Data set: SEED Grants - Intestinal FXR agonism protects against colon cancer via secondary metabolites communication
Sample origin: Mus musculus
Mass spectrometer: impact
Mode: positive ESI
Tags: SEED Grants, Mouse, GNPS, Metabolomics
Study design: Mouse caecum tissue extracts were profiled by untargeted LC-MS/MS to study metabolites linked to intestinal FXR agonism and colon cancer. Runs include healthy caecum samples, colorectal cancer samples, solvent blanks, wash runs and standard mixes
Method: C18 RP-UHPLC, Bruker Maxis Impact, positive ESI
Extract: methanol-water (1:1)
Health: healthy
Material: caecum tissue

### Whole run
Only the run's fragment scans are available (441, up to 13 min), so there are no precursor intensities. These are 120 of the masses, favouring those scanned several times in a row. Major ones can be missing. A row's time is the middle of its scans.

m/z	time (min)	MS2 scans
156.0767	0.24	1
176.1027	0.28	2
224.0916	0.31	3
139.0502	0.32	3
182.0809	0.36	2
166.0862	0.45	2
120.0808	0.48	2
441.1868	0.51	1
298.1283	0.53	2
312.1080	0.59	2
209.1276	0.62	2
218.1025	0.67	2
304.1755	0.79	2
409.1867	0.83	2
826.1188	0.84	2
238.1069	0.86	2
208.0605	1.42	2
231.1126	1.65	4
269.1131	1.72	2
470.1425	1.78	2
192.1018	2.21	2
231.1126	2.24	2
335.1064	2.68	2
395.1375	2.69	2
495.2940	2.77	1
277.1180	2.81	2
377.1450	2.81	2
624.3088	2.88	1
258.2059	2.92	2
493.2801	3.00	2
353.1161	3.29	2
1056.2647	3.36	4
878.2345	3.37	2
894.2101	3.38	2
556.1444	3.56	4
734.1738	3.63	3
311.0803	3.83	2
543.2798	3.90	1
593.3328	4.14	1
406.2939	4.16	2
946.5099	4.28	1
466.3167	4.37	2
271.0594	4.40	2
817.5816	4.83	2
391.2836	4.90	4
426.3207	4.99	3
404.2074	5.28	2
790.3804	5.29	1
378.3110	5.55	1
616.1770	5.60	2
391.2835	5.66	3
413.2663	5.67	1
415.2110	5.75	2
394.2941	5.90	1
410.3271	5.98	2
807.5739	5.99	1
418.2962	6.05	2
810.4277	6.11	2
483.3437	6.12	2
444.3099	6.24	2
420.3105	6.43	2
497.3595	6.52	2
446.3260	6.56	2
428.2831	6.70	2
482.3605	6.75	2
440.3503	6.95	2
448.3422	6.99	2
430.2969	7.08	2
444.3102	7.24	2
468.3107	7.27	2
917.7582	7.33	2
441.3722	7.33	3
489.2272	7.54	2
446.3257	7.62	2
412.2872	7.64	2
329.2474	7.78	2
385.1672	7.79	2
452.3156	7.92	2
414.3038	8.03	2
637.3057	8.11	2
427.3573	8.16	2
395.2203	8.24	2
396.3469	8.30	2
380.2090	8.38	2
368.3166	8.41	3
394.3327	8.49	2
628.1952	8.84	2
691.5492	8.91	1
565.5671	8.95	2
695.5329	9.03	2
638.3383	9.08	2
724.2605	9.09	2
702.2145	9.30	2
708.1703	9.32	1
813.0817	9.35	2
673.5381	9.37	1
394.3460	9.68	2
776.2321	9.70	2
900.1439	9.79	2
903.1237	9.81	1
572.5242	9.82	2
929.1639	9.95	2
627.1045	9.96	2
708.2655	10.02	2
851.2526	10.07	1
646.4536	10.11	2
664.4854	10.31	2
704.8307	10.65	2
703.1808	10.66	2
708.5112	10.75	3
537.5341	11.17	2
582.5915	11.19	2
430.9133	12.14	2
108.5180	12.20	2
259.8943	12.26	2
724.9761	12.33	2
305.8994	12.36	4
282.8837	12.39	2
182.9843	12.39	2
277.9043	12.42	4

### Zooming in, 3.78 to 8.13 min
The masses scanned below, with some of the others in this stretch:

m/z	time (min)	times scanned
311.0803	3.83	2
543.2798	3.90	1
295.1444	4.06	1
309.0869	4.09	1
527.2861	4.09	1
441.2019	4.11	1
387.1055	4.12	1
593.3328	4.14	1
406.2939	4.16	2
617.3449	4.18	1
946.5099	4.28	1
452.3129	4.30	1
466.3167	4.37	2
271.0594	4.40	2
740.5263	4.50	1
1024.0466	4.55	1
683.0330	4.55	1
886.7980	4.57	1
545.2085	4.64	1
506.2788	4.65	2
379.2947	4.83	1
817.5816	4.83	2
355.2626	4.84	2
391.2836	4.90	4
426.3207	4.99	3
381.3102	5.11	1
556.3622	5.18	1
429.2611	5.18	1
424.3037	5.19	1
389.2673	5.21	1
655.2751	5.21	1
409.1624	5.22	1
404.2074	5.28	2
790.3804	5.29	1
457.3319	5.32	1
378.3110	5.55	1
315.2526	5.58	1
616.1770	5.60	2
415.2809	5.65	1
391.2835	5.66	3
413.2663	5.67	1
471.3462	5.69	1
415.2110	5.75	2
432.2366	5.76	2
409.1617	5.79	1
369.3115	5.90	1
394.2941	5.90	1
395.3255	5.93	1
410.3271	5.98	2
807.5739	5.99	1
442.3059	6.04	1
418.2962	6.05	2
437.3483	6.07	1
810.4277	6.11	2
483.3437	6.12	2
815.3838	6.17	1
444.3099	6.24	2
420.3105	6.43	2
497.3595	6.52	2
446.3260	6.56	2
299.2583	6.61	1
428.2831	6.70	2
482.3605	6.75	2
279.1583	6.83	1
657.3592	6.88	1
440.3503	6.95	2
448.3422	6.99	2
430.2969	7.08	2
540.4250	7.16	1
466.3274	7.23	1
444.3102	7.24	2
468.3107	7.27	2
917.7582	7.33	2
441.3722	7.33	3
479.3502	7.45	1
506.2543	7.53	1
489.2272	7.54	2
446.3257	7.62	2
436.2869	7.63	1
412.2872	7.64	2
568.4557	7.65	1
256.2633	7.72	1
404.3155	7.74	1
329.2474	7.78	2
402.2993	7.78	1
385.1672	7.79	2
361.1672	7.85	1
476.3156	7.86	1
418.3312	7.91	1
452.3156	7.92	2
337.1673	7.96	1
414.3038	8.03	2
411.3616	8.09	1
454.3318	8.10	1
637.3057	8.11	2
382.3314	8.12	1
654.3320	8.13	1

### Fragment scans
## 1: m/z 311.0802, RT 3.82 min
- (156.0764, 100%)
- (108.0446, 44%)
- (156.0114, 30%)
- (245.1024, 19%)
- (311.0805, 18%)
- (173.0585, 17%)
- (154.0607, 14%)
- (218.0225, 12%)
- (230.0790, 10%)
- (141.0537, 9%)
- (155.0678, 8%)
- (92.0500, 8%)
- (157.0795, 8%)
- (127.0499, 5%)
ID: Likely Sulfadimethoxine, COc1cc(NS(=O)(=O)c2ccc(N)cc2)nc(OC)n1 (C12H14N4O4S, [M+H]+). Confidence 0.78. Likely class: Benzene and substituted derivatives.
Possible structures for C12H14N4O4S [M+H]+ (probability): 0.78 Sulfadimethoxine, COc1cc(NS(=O)(=O)c2ccc(N)cc2)nc(OC)n1 | 0.09 sulphamoprine, COc1cc(OC)nc(NS(=O)(=O)c2ccc(N)cc2)n1 | 0.05 Sulfadoxine, COc1ncnc(NS(=O)(=O)c2ccc(N)cc2)c1OC | 0.08 not listed
Peak assignments: m/z 92.0500 C6H6N+ from *c1ccc(N)cc1 | m/z 108.0446 C6H6NO+ | m/z 127.0499 C5H7N2O2+ | m/z 141.0537 C7H9O3+ | m/z 154.0607 C6H8N3O2+ from *Nc1cc(OC)nc(OC)n1 | m/z 156.0114 C6H6NO2S+ from *S(=O)(=O)c1ccc(N)cc1 | m/z 156.0764 C6H10N3O2+ from *Nc1cc(OC)nc(OC)n1 | m/z 173.0585 C9H7N3O+• | m/z 218.0225 C6H8N3O4S+ from *S(=O)(=O)Nc1cc(OC)nc(OC)n1 | m/z 230.0790 C11H10N4O2+• | m/z 245.1024 C12H13N4O2+ | m/z 311.0805 C12H15N4O4S+ (precursor)

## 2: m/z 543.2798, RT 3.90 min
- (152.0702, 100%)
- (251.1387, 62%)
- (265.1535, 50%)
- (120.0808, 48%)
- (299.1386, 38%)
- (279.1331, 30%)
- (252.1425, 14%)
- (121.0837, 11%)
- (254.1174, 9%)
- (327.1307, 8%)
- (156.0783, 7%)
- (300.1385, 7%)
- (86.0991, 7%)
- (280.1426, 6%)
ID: Likely formula C28H38N4O7 ([M+H]+, ion C28H39N4O7+). Confidence 0.97. Likely class: Polypeptides.
Peak assignments: m/z 120.0808 C8H10N+ | m/z 152.0702 C8H10NO2+ | m/z 251.1387 C13H19N2O3+ | m/z 254.1174 C16H16NO2+ | m/z 265.1535 C14H21N2O3+ | m/z 279.1331 C14H19N2O4+ | m/z 299.1386 C17H19N2O3+ | m/z 327.1307 C13H19N4O6+

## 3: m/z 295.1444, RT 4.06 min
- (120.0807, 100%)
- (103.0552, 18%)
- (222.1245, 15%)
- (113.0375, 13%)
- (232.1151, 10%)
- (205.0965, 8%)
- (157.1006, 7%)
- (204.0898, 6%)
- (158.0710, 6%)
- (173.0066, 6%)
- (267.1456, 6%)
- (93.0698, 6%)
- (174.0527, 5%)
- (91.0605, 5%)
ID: Ion formula probably C18H19N2O2+. Confidence 0.54.
Possible structures for C18H20N2O3 [M+H-H2O]+ (probability): 0.10 Phe-Phe, NC(Cc1ccccc1)C(=O)NC(Cc1ccccc1)C(=O)O | 0.90 not listed
Peak assignments: m/z 93.0698 C7H9+ | m/z 120.0807 C8H10N+ | m/z 157.1006 C12H13+ | m/z 205.0965 C11H13N2O2+

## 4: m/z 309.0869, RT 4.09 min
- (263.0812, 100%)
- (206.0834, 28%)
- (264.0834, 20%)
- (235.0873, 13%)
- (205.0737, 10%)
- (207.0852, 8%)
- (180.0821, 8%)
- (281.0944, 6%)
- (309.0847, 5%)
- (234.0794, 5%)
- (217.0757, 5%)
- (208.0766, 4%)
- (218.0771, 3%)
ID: Likely Flazin, O=C(O)c1cc2c([nH]c3ccccc32)c(-c2ccc(CO)o2)n1 (C17H12N2O4, [M+H]+). Confidence 0.81. Likely class: Harmala alkaloids.
Possible structures for C17H12N2O4 [M+H]+ (probability): 0.81 Flazin, O=C(O)c1cc2c([nH]c3ccccc32)c(-c2ccc(CO)o2)n1 | 0.19 not listed
Peak assignments: m/z 206.0834 C14H10N2+• | m/z 208.0766 C14H10NO+ | m/z 217.0757 C15H9N2+ | m/z 235.0873 C15H11N2O+ | m/z 263.0812 C16H11N2O2+ | m/z 309.0847 C17H13N2O4+ (precursor)

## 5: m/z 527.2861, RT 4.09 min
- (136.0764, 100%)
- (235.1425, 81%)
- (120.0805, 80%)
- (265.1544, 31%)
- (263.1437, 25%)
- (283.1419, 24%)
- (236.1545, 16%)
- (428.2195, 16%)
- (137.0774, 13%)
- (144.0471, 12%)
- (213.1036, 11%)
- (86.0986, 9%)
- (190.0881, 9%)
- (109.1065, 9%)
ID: Ion formula probably C28H39N4O6+. Confidence 0.81.
Possible structures for C28H38N4O6 [M+H]+ (probability): 0.21 Bilaid C, CC(C)C(NC(=O)C(N)Cc1ccc(O)cc1)C(=O)NC(C(=O)NC(Cc1ccccc1)C(=O)O)C(C)C | 0.04 CC(C)C(N)C(=O)NC(Cc1ccc(O)cc1)C(=O)NC(Cc1ccccc1)C(=O)NC(C(=O)O)C(C)C (in silico) | 0.75 not listed
Peak assignments: m/z 120.0805 C8H10N+ | m/z 136.0764 C8H10NO+ | m/z 263.1437 C19H19O+ | m/z 265.1544 C14H21N2O3+ | m/z 283.1419 C14H21NO5+•

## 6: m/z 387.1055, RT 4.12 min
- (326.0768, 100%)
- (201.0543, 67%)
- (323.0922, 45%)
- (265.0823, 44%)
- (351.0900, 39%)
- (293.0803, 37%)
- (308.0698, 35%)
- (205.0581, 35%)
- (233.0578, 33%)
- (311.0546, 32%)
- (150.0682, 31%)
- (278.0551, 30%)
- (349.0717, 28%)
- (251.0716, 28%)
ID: Ion formula probably C20H19O8+. A better scan would help confirm this.

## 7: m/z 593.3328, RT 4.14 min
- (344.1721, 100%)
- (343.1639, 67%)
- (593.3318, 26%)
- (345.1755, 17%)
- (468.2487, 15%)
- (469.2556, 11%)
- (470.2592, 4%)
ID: Likely formula C33H44N4O6 ([M+H]+, ion C33H45N4O6+). Confidence 0.74. Likely class: Tetrapyrroles and derivatives.
Possible structures for C33H44N4O6 [M+H]+ (probability): 0.16 CCC1=C(C)C(Cc2[nH]c(C=C3N=C(CC4NC(=O)C(C)C4CC)C(C)=C3CCC(=O)O)c(CCC(=O)O)c2C)NC1=O (in silico) | 0.84 not listed
Peak assignments: m/z 343.1639 C19H23N2O4+ | m/z 344.1721 C19H24N2O4+• | m/z 468.2487 C26H34N3O5+ | m/z 469.2556 C26H35N3O5+• | m/z 593.3318 C33H45N4O6+ (precursor)

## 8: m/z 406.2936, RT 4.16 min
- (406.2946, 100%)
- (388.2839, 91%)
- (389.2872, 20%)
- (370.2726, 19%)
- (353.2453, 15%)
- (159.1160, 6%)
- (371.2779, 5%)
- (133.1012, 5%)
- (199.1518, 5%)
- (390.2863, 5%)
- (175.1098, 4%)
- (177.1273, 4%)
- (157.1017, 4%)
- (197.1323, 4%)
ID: Likely formula C24H39NO4 ([M+H]+, ion C24H40NO4+). Confidence 0.76. Likely class: Steroids and steroid derivatives.
Possible structures for C24H39NO4 [M+H]+ (probability): 0.13 CC(CCC(=O)O)C1CCC2C3C(=NO)CC4CC(O)CCC4(C)C3CCC12C | 0.10 CC(CCC(=O)O)C1CCC2C3NC(=O)CC4CC(O)CCC4(C)C3CCC12C | 0.06 CC(CCC(=O)O)C1CCC2C3CCC4CC(O)CCC4(C)C3CC(=O)NC12C | 0.06 CC(CCC(=O)O)C1CCC2C3C(N)C(=O)C4CC(O)CCC4(C)C3CCC12C (in silico) | 0.04 CC(CCC(=O)O)C1CCC2C1(C)CCC1C3(C)CCC(O)CC3CC(=O)C12N | 0.61 not listed
Peak assignments: m/z 133.1012 C10H13+ | m/z 157.1017 C12H13+ | m/z 159.1160 C12H15+ | m/z 177.1273 C12H17O+ | m/z 197.1323 C15H17+ | m/z 370.2726 C24H36NO2+ | m/z 388.2839 C24H38NO3+ | m/z 406.2946 C24H40NO4+ (precursor)

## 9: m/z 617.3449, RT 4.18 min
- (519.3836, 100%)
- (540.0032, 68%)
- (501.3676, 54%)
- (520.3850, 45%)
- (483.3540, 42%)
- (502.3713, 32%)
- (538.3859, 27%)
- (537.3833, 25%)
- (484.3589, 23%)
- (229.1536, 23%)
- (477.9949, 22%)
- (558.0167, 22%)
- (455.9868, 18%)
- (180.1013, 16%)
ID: Composition C30H53N2O9S+; not identified further. A better scan would help confirm this.

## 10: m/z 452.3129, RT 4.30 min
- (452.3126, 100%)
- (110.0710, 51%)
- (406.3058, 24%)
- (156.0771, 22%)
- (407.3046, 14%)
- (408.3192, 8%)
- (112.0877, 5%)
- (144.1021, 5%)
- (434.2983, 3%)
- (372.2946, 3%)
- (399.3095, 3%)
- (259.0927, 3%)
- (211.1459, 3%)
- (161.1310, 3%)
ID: Likely formula C24H41N3O5 ([M+H]+, ion C24H42N3O5+). Confidence 0.88. Likely class: Carboxylic acids and derivatives.
Possible structures for C24H41N3O5 [M+H]+ (probability): 0.12 O=C(O)CCCCCCCCCCCCCCCCC(=O)NC(Cc1cnc[nH]1)C(=O)O (in silico) | 0.04 O=C(CCCCCCCC1OC1CCCCCCCCO)NC(Cc1cnc[nH]1)C(=O)O (in silico) | 0.84 not listed
Peak assignments: m/z 110.0710 C5H8N3+ | m/z 112.0877 C5H10N3+ | m/z 144.1021 C7H14NO2+ | m/z 156.0771 C6H10N3O2+ | m/z 406.3058 C23H40N3O3+ | m/z 452.3126 C24H42N3O5+ (precursor)

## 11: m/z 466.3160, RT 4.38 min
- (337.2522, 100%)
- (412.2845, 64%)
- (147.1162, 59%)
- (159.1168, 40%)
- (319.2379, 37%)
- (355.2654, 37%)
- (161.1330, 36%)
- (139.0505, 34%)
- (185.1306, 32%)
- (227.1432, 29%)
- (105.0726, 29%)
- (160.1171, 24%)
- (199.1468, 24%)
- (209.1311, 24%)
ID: Composition C26H44NO6+; not identified further.

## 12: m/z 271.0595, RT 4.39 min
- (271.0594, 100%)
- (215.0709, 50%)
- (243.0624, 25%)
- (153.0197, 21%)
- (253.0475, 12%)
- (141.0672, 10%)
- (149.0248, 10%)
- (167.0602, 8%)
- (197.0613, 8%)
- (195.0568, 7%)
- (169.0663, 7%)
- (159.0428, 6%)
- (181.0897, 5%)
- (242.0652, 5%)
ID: Composition C15H11O5+; not identified further.

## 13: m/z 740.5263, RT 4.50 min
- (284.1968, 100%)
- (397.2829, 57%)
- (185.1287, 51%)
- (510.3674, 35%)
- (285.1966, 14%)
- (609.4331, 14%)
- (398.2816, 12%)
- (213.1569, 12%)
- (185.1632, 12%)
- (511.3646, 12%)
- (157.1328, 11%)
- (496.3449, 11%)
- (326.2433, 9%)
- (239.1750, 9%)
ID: Likely formula C37H69N7O8 ([M+H]+, ion C37H70N7O8+). Confidence 0.94. Likely class: Carboxylic acids and derivatives.
Peak assignments: m/z 157.1328 C8H17N2O+ | m/z 185.1287 C9H17N2O2+ | m/z 239.1750 C13H23N2O2+ | m/z 284.1968 C14H26N3O3+ | m/z 285.1966 C18H25N2O+ | m/z 326.2433 C17H32N3O3+ | m/z 496.3449 C20H46N7O7+ | m/z 510.3674 C26H48N5O5+ | m/z 511.3646 C29H51O7+

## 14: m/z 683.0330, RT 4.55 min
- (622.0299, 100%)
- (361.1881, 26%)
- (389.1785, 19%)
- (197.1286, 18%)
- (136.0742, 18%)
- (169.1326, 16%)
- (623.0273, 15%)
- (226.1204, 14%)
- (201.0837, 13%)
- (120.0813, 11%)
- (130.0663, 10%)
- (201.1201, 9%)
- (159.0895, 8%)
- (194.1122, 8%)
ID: Small ions: 120.0813 C8H10N+. Formula: undetermined. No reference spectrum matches.

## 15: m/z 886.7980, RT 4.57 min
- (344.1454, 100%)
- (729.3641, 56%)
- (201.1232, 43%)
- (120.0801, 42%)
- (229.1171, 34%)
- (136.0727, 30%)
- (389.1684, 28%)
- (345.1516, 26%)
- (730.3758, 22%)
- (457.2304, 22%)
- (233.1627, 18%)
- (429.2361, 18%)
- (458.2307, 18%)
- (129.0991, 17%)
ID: Small ions: 120.0801 C8H10N+. Formula: undetermined. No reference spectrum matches.

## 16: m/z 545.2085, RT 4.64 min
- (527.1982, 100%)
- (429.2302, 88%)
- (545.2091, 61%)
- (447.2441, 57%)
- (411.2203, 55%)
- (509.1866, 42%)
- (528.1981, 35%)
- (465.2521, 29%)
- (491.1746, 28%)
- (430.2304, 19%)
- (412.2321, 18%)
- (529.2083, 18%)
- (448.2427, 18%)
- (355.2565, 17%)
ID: Mass differences fit H2O to 527.1982, 2 H2O to 509.1866, SO3 to 465.2521. Candidate ion formulas, none certain: C23H37N4O7S2+ 0.10. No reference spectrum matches.

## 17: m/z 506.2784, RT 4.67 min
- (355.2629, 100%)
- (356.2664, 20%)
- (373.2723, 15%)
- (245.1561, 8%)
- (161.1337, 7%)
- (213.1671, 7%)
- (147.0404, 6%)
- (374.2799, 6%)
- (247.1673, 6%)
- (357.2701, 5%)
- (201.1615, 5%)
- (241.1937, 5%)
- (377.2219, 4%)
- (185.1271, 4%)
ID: Composition C24H44NO8S+; not identified further. A better scan would help confirm this.

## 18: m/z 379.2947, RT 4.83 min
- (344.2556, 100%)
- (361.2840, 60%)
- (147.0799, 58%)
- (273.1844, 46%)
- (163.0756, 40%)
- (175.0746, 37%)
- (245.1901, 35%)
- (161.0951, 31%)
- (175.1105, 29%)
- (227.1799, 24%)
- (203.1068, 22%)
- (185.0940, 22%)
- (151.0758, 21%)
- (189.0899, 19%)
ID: Ion formula probably C22H39N2O3+. Confidence 0.54.
Peak assignments: m/z 147.0799 C10H11O+ | m/z 151.0758 C9H11O2+ | m/z 161.0951 C11H13O+ | m/z 163.0756 C10H11O2+ | m/z 175.0746 C11H11O2+ | m/z 203.1068 C13H15O2+ | m/z 245.1901 C17H25O+ | m/z 361.2840 C22H37N2O2+

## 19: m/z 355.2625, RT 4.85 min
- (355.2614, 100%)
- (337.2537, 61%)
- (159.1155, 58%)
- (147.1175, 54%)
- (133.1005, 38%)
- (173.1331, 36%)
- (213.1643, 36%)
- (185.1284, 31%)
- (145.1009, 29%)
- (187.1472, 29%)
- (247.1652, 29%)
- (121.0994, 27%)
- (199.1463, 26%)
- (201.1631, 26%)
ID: Composition C24H35O2+; not identified further. Possibly formed in the source.

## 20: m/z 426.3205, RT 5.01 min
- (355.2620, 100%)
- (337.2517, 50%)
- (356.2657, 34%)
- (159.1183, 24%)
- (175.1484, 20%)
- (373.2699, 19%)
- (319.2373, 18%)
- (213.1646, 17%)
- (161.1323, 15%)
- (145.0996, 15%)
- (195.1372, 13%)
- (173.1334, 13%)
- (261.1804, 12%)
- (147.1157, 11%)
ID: Likely formula C24H40O5 ([M+NH4]+, ion C24H44NO5+). Confidence 0.78. Likely class: Steroids and steroid derivatives. A better scan would help confirm this.
Possible structures for C24H40O5 [M+NH4]+ (probability): 0.25 Muricholic acid, CC(CCC(=O)O)C1CCC2C3C(O)C(O)C4CC(O)CCC4(C)C3CCC12C | 0.11 1beta,3alpha,7alpha-Trihydroxy-5beta-cholan-24-oic Acid, CC(CCC(=O)O)C1CCC2C3C(O)CC4CC(O)CC(O)C4(C)C3CCC12C | 0.07 1,3,12-Trihydroxycholan-24-oic acid, CC(CCC(=O)O)C1CCC2C3CCC4CC(O)CC(O)C4(C)C3CC(O)C12C | 0.06 cholic acid, CC(CCC(=O)O)C1CCC2C3C(O)CC4CC(O)CCC4(C)C3CC(O)C12C | 0.04 avicholic acid, CC(CCC(=O)O)C1C(O)CC2C3C(O)CC4CC(O)CCC4(C)C3CCC21C | 0.47 not listed
Peak assignments: m/z 161.1323 C12H17+ | m/z 175.1484 C13H19+ | m/z 195.1372 C12H19O2+ | m/z 213.1646 C16H21+ | m/z 337.2517 C24H33O+ | m/z 355.2620 C24H35O2+

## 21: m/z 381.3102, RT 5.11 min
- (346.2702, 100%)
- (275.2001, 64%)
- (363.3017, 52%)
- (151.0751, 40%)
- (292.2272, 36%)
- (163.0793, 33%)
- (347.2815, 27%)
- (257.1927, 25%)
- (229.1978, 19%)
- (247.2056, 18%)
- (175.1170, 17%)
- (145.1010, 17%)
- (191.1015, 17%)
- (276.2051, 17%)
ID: Composition C22H41N2O3+; not identified further. A better scan would help confirm this.

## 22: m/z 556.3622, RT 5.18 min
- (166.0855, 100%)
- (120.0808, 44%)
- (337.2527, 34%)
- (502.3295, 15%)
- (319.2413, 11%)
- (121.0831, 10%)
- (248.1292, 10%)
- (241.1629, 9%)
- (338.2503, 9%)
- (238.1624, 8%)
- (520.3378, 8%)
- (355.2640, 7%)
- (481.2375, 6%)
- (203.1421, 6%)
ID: [M+H]+ of C33H49NO6; probably Phe-CA, CC(CCC(=O)NC(Cc1ccccc1)C(=O)O)C1CCC2C3C(O)CC4CC(O)CCC4(C)C3CC(O)C12C or a near isomer. Confidence 0.90. Likely class: Steroids and steroid derivatives.
Possible structures for C33H49NO6 [M+H]+ (probability): 0.10 Phe-CA, CC(CCC(=O)NC(Cc1ccccc1)C(=O)O)C1CCC2C3C(O)CC4CC(O)CCC4(C)C3CC(O)C12C | 0.03 Phe-gMCA, CC(CCC(=O)NC(Cc1ccccc1)C(=O)O)C1CCC2C3C(O)C(O)C4CC(O)CCC4(C)C3CCC12C (in silico) | 0.87 not listed
Peak assignments: m/z 120.0808 C8H10N+ | m/z 166.0855 C9H12NO2+ | m/z 203.1421 C14H19O+ | m/z 248.1292 C14H18NO3+ | m/z 319.2413 C24H31+ | m/z 337.2527 C24H33O+ | m/z 355.2640 C24H35O2+ | m/z 502.3295 C33H44NO3+

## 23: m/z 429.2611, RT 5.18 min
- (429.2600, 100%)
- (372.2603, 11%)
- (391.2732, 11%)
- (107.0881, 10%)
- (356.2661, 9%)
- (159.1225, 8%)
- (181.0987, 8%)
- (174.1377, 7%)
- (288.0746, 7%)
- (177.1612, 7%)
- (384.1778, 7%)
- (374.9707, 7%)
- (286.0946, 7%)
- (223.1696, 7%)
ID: Ion formula probably C24H38NaO5+. A better scan would help confirm this.

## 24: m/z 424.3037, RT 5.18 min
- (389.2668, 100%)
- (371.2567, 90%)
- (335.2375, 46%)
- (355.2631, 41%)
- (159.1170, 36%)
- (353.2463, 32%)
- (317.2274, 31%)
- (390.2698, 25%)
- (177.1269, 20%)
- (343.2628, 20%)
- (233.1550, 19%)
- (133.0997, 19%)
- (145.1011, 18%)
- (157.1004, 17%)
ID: Likely formula C24H38O5 ([M+NH4]+, ion C24H42NO5+). Confidence 0.94. Likely class: Steroids and steroid derivatives.
Possible structures for C24H38O5 [M+NH4]+ (probability): 0.15 CC(CCC(=O)O)C1CCC2C3C(O)C(=O)C4CC(O)CCC4(C)C3CCC12C | 0.04 CC(CCC(=O)O)C1CCC2C3OC(=O)CC4CC(O)CCC4(C)C3CCC12C | 0.04 2beta,3beta-Dihydroxy-6-oxo-5alpha-cholan-24-oic Acid, CC(CCC(=O)O)C1CCC2C3CC(=O)C4CC(O)C(O)CC4(C)C3CCC12C | 0.77 not listed
Peak assignments: m/z 145.1011 C11H13+ | m/z 157.1004 C12H13+ | m/z 159.1170 C12H15+ | m/z 177.1269 C12H17O+ | m/z 335.2375 C24H31O+ | m/z 343.2628 C23H35O2+ | m/z 353.2463 C24H33O2+ | m/z 371.2567 C24H35O3+ | m/z 389.2668 C24H37O4+

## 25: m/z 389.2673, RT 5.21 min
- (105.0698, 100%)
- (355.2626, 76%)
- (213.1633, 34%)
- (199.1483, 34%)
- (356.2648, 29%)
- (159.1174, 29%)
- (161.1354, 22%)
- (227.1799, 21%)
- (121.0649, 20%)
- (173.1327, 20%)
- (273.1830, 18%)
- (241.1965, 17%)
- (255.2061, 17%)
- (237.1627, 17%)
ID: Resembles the [M+H-2H2O]+ spectrum of Cygnocholic acid (CC(CCC(=O)O)C1CC(O)C2C3C(O)CC4CC(O)CCC4(C)C3CCC12C, m/z 373.2737); the precursor differs by +O. (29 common, 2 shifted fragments) Ion formula C24H37O4+. Treat the relationship as a lead only.
Peak assignments: m/z 105.0698 C8H9+ | m/z 121.0649 C8H9O+ | m/z 159.1174 C12H15+ | m/z 173.1327 C13H17+ | m/z 199.1483 C15H19+ | m/z 213.1633 C16H21+ | m/z 227.1799 C17H23+

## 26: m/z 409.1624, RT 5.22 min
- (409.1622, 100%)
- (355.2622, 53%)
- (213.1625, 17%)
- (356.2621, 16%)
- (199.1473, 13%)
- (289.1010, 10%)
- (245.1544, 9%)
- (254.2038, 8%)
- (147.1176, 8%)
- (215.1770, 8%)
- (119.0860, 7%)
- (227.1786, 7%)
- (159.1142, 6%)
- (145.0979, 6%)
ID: Ion formula probably C22H26NaO6+. A better scan would help confirm this.

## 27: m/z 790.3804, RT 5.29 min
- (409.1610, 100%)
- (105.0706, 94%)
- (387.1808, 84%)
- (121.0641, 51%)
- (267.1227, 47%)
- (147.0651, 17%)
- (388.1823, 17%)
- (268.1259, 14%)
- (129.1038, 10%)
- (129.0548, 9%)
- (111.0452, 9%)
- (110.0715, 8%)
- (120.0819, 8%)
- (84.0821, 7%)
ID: Ion formula probably C44H56NO12+. This ion alone may not settle the call. Confidence 0.61.
Peak assignments: m/z 105.0706 C8H9+ | m/z 121.0641 C8H9O+ | m/z 129.0548 C6H9O3+ | m/z 147.0651 C6H11O4+ | m/z 267.1227 C14H19O5+ | m/z 387.1808 C22H27O6+

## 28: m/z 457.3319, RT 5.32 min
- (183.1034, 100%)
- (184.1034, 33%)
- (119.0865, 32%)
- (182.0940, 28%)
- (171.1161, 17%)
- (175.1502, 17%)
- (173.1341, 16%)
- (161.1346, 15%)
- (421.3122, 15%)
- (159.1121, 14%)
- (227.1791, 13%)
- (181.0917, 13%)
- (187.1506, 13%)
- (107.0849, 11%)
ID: Ion formula probably C29H45O4+.

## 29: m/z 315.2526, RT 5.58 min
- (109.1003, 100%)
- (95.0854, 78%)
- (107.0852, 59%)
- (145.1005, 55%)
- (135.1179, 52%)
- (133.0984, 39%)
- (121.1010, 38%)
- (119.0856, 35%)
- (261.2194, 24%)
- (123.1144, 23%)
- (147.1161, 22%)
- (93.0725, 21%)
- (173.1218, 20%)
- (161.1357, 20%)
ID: Likely formula C18H34O4 ([M+H]+, ion C18H35O4+). Confidence 0.87.
Peak assignments: m/z 95.0854 C7H11+ | m/z 107.0852 C8H11+ | m/z 109.1003 C8H13+ | m/z 119.0856 C9H11+ | m/z 121.1010 C9H13+ | m/z 145.1005 C11H13+ | m/z 147.1161 C11H15+

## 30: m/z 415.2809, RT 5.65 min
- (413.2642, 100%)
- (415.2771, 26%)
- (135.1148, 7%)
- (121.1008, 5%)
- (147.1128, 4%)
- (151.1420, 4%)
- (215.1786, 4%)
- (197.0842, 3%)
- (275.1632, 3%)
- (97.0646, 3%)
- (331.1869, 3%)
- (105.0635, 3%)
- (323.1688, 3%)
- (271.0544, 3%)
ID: Likely formula C24H40O4 ([M+Na]+, ion C24H40NaO4+).

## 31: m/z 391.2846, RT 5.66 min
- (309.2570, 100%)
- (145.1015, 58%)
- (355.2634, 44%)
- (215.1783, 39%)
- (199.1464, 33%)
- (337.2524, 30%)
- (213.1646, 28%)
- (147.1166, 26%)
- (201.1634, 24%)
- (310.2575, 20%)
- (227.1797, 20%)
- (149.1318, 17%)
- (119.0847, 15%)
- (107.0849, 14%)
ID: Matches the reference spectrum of 12-Ketolithocholic acid. Formula C24H38O4, ion [M+H]+, structure CC(CCC(=O)O)C1CCC2C3CCC4CC(O)CCC4(C)C3CC(=O)C12C. Compound class: Lipids and lipid-like molecules / Steroids and steroid derivatives.
Peak assignments: m/z 107.0849 C8H11+ | m/z 119.0847 C9H11+ | m/z 145.1015 C11H13+ | m/z 147.1166 C11H15+ | m/z 149.1318 C11H17+ | m/z 201.1634 C15H21+ | m/z 213.1646 C16H21+ | m/z 215.1783 C16H23+ | m/z 227.1797 C17H23+ | m/z 309.2570 C23H33+ | m/z 337.2524 C24H33O+ | m/z 355.2634 C24H35O2+

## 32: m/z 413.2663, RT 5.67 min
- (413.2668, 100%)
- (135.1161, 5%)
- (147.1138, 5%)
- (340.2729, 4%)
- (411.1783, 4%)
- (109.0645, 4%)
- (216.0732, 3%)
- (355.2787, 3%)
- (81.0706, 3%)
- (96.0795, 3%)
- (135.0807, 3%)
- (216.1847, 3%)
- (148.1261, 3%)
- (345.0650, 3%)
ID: Elutes with scan 31, and together they fit one molecule, C24H38O4, as [M+H]+ there and [M+Na]+ here. The ion is then C24H38NaO4+.

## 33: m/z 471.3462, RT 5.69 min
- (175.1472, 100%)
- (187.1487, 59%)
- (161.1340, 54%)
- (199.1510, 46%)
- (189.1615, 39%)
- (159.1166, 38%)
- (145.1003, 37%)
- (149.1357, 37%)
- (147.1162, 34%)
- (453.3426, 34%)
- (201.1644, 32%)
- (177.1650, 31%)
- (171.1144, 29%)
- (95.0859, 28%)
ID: Composition C30H47O4+; not identified further. A better scan would help confirm this.

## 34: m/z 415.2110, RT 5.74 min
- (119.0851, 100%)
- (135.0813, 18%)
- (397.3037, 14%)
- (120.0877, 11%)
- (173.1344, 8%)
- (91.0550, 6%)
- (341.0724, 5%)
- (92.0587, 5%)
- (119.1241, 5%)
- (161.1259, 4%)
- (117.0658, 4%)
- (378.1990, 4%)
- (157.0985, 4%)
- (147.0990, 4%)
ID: Likely formula C24H30O6 ([M+H]+, ion C24H31O6+). Confidence 0.75.
Peak assignments: m/z 91.0550 C7H7+ | m/z 119.0851 C9H11+ | m/z 135.0813 C9H11O+

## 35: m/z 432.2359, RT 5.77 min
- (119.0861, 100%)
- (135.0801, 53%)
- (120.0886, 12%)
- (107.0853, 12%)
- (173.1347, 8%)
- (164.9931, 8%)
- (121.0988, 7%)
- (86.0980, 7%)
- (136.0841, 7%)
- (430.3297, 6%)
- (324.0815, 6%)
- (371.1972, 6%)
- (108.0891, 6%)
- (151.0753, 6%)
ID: Appears at about the same time as scan 34, and together they fit one molecule, C24H30O6, as [M+H]+ there and [M+NH4]+ here. So this ion is probably C24H34NO6+.
Peak assignments: m/z 107.0853 C8H11+ | m/z 119.0861 C9H11+ | m/z 135.0801 C9H11O+ | m/z 151.0753 C9H11O2+

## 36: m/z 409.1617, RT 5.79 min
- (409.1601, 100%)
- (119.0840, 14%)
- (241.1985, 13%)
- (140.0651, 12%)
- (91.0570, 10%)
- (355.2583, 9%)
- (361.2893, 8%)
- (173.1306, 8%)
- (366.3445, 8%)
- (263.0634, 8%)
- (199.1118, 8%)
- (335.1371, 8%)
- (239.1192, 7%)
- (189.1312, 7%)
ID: Ion formula probably C22H26NaO6+.

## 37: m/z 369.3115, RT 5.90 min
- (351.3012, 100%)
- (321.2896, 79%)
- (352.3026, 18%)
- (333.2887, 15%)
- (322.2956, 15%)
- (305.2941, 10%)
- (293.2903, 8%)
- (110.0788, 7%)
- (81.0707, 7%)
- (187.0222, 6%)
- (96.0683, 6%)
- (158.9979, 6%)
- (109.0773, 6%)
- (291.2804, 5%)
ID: Likely formula C21H40N2O3 ([M+H]+, ion C21H41N2O3+). Confidence 0.79.
Peak assignments: m/z 81.0707 C6H9+ | m/z 291.2804 C19H35N2+ | m/z 305.2941 C20H37N2+ | m/z 321.2896 C20H37N2O+ | m/z 333.2887 C21H37N2O+ | m/z 351.3012 C21H39N2O2+

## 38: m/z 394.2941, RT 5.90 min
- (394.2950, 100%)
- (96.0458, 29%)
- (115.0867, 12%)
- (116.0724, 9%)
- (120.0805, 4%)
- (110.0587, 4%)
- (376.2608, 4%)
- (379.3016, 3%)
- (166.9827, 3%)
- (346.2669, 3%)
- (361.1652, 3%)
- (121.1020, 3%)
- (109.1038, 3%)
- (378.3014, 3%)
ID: Ion formula probably C23H40NO4+. A better scan would help confirm this.

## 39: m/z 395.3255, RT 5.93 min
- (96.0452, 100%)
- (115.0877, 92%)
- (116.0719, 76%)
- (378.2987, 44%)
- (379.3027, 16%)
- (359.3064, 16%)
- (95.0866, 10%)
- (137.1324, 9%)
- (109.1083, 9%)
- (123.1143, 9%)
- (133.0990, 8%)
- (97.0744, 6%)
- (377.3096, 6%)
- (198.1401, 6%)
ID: Ion formula probably C23H43N2O3+. A better scan would help confirm this.

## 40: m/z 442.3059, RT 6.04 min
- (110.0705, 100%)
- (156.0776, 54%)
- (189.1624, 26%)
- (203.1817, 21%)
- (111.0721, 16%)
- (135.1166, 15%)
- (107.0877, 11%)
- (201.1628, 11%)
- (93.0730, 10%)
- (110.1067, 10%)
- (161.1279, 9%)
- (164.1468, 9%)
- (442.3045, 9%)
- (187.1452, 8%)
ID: Composition C26H40N3O3+; not identified further. Confidence 1.00. Likely class: Carboxylic acids and derivatives.
Peak assignments: m/z 110.0705 C5H8N3+ | m/z 135.1166 C10H15+ | m/z 161.1279 C7H17N2O2+ | m/z 201.1628 C15H21+ | m/z 442.3045 C26H40N3O3+ (precursor)

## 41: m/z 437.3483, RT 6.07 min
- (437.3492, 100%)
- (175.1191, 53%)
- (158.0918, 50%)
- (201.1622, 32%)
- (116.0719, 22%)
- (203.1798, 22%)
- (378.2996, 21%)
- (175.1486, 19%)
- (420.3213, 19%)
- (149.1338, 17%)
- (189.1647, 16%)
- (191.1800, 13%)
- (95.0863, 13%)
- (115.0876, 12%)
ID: Composition C24H45N4O3+; not identified further. Confidence 0.99. Likely class: Carboxylic acids and derivatives.
Peak assignments: m/z 95.0863 C7H11+ | m/z 158.0918 C6H12N3O2+ | m/z 175.1191 C6H15N4O2+ | m/z 175.1486 C13H19+ | m/z 189.1647 C14H21+ | m/z 191.1800 C14H23+ | m/z 203.1798 C15H23+ | m/z 378.2996 C23H40NO3+ | m/z 420.3213 C24H42N3O3+ | m/z 437.3492 C24H45N4O3+ (precursor)

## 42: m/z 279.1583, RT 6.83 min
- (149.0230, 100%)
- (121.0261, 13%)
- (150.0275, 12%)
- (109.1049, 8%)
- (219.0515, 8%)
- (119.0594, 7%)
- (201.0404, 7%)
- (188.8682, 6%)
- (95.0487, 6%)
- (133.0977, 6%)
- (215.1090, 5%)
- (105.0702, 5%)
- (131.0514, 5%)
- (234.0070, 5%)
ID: Likely formula C16H22O4 ([M+H]+, ion C16H23O4+). Confidence 0.90. Likely class: Benzene and substituted derivatives.
Possible structures for C16H22O4 [M+H]+ (probability): 0.38 Dibutyl phthalate, CCCCOC(=O)c1ccccc1C(=O)OCCCC | 0.07 Diisobutyl phthalate, CC(C)COC(=O)c1ccccc1C(=O)OCC(C)C | 0.03 2-Methyl butyl propyl phthalate, CCCOC(=O)c1ccccc1C(=O)OCC(C)CC | 0.03 Octyl hydrogen phthalate, CCCCCCCCOC(=O)c1ccccc1C(=O)O | 0.49 not listed
Peak assignments: m/z 95.0487 C6H7O+ | m/z 105.0702 C8H9+ | m/z 149.0230 C8H5O3+

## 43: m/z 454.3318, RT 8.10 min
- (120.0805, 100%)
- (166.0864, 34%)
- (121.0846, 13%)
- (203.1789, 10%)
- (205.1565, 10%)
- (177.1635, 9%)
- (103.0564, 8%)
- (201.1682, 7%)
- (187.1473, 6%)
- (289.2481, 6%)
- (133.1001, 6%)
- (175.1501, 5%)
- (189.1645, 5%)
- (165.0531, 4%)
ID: Likely formula C29H43NO3 ([M+H]+, ion C29H44NO3+). Confidence 0.95. Likely class: Carboxylic acids and derivatives.
Peak assignments: m/z 120.0805 C8H10N+ | m/z 166.0864 C9H12NO2+ | m/z 177.1635 C13H21+ | m/z 187.1473 C14H19+ | m/z 189.1645 C14H21+ | m/z 203.1789 C15H23+

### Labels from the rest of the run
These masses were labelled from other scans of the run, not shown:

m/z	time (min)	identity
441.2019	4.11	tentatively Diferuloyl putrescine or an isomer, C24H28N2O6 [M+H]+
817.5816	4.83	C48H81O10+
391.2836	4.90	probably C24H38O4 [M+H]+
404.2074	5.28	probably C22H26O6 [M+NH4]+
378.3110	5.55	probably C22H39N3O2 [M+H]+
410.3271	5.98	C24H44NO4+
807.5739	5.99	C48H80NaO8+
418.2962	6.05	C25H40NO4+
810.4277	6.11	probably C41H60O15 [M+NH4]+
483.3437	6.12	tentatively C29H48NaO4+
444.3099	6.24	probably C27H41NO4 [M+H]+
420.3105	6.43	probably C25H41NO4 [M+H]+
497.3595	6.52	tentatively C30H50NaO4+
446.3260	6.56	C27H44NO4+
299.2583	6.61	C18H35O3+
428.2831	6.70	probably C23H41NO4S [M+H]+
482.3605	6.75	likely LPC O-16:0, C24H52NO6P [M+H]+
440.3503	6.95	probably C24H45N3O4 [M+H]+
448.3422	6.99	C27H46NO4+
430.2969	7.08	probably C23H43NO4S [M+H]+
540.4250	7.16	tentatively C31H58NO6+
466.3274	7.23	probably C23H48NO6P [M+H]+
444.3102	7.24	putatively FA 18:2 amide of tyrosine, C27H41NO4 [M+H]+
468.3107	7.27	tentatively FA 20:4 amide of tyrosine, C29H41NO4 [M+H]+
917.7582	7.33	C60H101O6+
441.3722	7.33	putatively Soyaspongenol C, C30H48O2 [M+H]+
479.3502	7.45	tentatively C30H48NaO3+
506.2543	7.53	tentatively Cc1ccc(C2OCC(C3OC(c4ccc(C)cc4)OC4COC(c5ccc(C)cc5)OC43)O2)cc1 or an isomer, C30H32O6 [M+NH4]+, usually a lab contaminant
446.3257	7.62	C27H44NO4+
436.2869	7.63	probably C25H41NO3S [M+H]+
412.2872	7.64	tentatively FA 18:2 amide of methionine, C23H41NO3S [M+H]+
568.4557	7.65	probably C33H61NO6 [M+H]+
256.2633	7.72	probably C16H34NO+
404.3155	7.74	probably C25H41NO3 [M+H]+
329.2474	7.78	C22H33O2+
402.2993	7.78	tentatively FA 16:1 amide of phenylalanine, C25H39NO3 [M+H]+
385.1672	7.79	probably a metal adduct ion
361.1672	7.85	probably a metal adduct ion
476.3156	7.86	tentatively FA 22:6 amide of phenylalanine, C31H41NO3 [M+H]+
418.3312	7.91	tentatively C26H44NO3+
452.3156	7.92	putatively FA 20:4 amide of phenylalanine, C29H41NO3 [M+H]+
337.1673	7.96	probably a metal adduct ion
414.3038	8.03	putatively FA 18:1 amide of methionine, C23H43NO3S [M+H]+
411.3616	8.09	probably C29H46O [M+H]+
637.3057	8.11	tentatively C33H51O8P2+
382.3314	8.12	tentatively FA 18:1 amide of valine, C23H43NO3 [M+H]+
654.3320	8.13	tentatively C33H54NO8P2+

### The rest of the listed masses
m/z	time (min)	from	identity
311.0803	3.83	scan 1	likely Sulfadimethoxine, C12H14N4O4S [M+H]+, often an added standard
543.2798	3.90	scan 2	probably C28H38N4O7 [M+H]+
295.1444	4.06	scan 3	tentatively C18H19N2O2+
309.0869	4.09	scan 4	likely Flazin, C17H12N2O4 [M+H]+
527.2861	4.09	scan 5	tentatively C28H39N4O6+
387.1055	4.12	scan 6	tentatively C20H19O8+
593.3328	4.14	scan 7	probably C33H44N4O6 [M+H]+
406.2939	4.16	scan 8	probably C24H39NO4 [M+H]+
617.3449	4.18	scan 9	probably C30H53N2O9S+
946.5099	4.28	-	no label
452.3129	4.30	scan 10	probably C24H41N3O5 [M+H]+
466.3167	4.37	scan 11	probably C26H44NO6+
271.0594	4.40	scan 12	probably C15H11O5+
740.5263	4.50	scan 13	probably C37H69N7O8 [M+H]+
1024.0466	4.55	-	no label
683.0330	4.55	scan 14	no label
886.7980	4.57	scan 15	no label
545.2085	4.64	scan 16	no label
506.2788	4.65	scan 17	probably C24H44NO8S+
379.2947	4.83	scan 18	tentatively C22H39N2O3+
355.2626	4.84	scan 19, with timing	probably [M+H-2H2O]+ of the molecule that gives 391.2836 (C24H38O4)
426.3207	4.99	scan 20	probably C24H40O5 [M+NH4]+
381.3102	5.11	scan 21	probably C22H41N2O3+
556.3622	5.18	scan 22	likely Phe-CA or an isomer, C33H49NO6 [M+H]+
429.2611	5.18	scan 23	tentatively C24H38NaO5+
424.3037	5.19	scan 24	probably C24H38O5 [M+NH4]+
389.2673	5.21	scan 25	C24H37O4+
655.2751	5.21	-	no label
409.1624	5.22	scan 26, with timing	probably [M+Na]+ of the molecule that gives 404.2074 (C22H26O6)
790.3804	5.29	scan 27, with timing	probably [2M+NH4]+ of the molecule that gives 404.2074 (C22H26O6)
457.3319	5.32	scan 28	tentatively C29H45O4+
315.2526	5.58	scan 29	probably C18H34O4 [M+H]+
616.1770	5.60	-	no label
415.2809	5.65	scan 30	probably C24H40O4 [M+Na]+
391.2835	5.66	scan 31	putatively 12-Ketolithocholic acid, C24H38O4 [M+H]+
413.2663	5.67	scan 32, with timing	probably [M+Na]+ of the molecule that gives 391.2835 (putatively 12-Ketolithocholic acid)
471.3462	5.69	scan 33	probably C30H47O4+
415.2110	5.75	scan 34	probably C24H30O6 [M+H]+
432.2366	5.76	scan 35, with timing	probably [M+NH4]+ of the molecule that gives 415.2110 (C24H30O6)
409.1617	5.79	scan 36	tentatively C22H26NaO6+
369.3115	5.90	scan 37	probably C21H40N2O3 [M+H]+
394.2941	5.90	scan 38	tentatively C23H40NO4+
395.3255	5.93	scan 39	tentatively C23H43N2O3+
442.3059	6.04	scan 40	C26H40N3O3+
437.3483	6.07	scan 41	C24H45N4O3+
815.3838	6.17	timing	probably [M+Na]+ of the molecule that gives 810.4277 (C41H60O15)
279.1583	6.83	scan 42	probably C16H22O4 [M+H]+
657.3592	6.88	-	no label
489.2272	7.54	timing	probably [M+H]+ of the molecule that gives 506.2543 (C30H32O6), usually a lab contaminant
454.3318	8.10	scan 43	probably C29H43NO3 [M+H]+

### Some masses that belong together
- At 4.90 min, 2 masses probably come from one molecule, C24H38O4: 391.2836 [M+H]+ and 355.2626 [M+H-2H2O]+.
- At 5.28 min, 3 masses probably come from one molecule, C22H26O6: 404.2074 [M+NH4]+, 409.1624 [M+Na]+ and 790.3804 [2M+NH4]+.
- At 5.66 min, 2 masses probably come from one molecule, putatively 12-Ketolithocholic acid (C24H38O4): 391.2835 [M+H]+ and 413.2663 [M+Na]+.
- At 5.75 min, 2 masses probably come from one molecule, C24H30O6: 415.2110 [M+H]+ and 432.2366 [M+NH4]+.
- At 6.11 min, 2 masses probably come from one molecule, C41H60O15: 810.4277 [M+NH4]+ and 815.3838 [M+Na]+.
- At 7.53 min, 2 masses probably come from one molecule, tentatively Cc1ccc(C2OCC(C3OC(c4ccc(C)cc4)OC4COC(c5ccc(C)cc5)OC43)O2)cc1 or an isomer (C30H32O6), usually a lab contaminant: 506.2543 [M+NH4]+ and 489.2272 [M+H]+.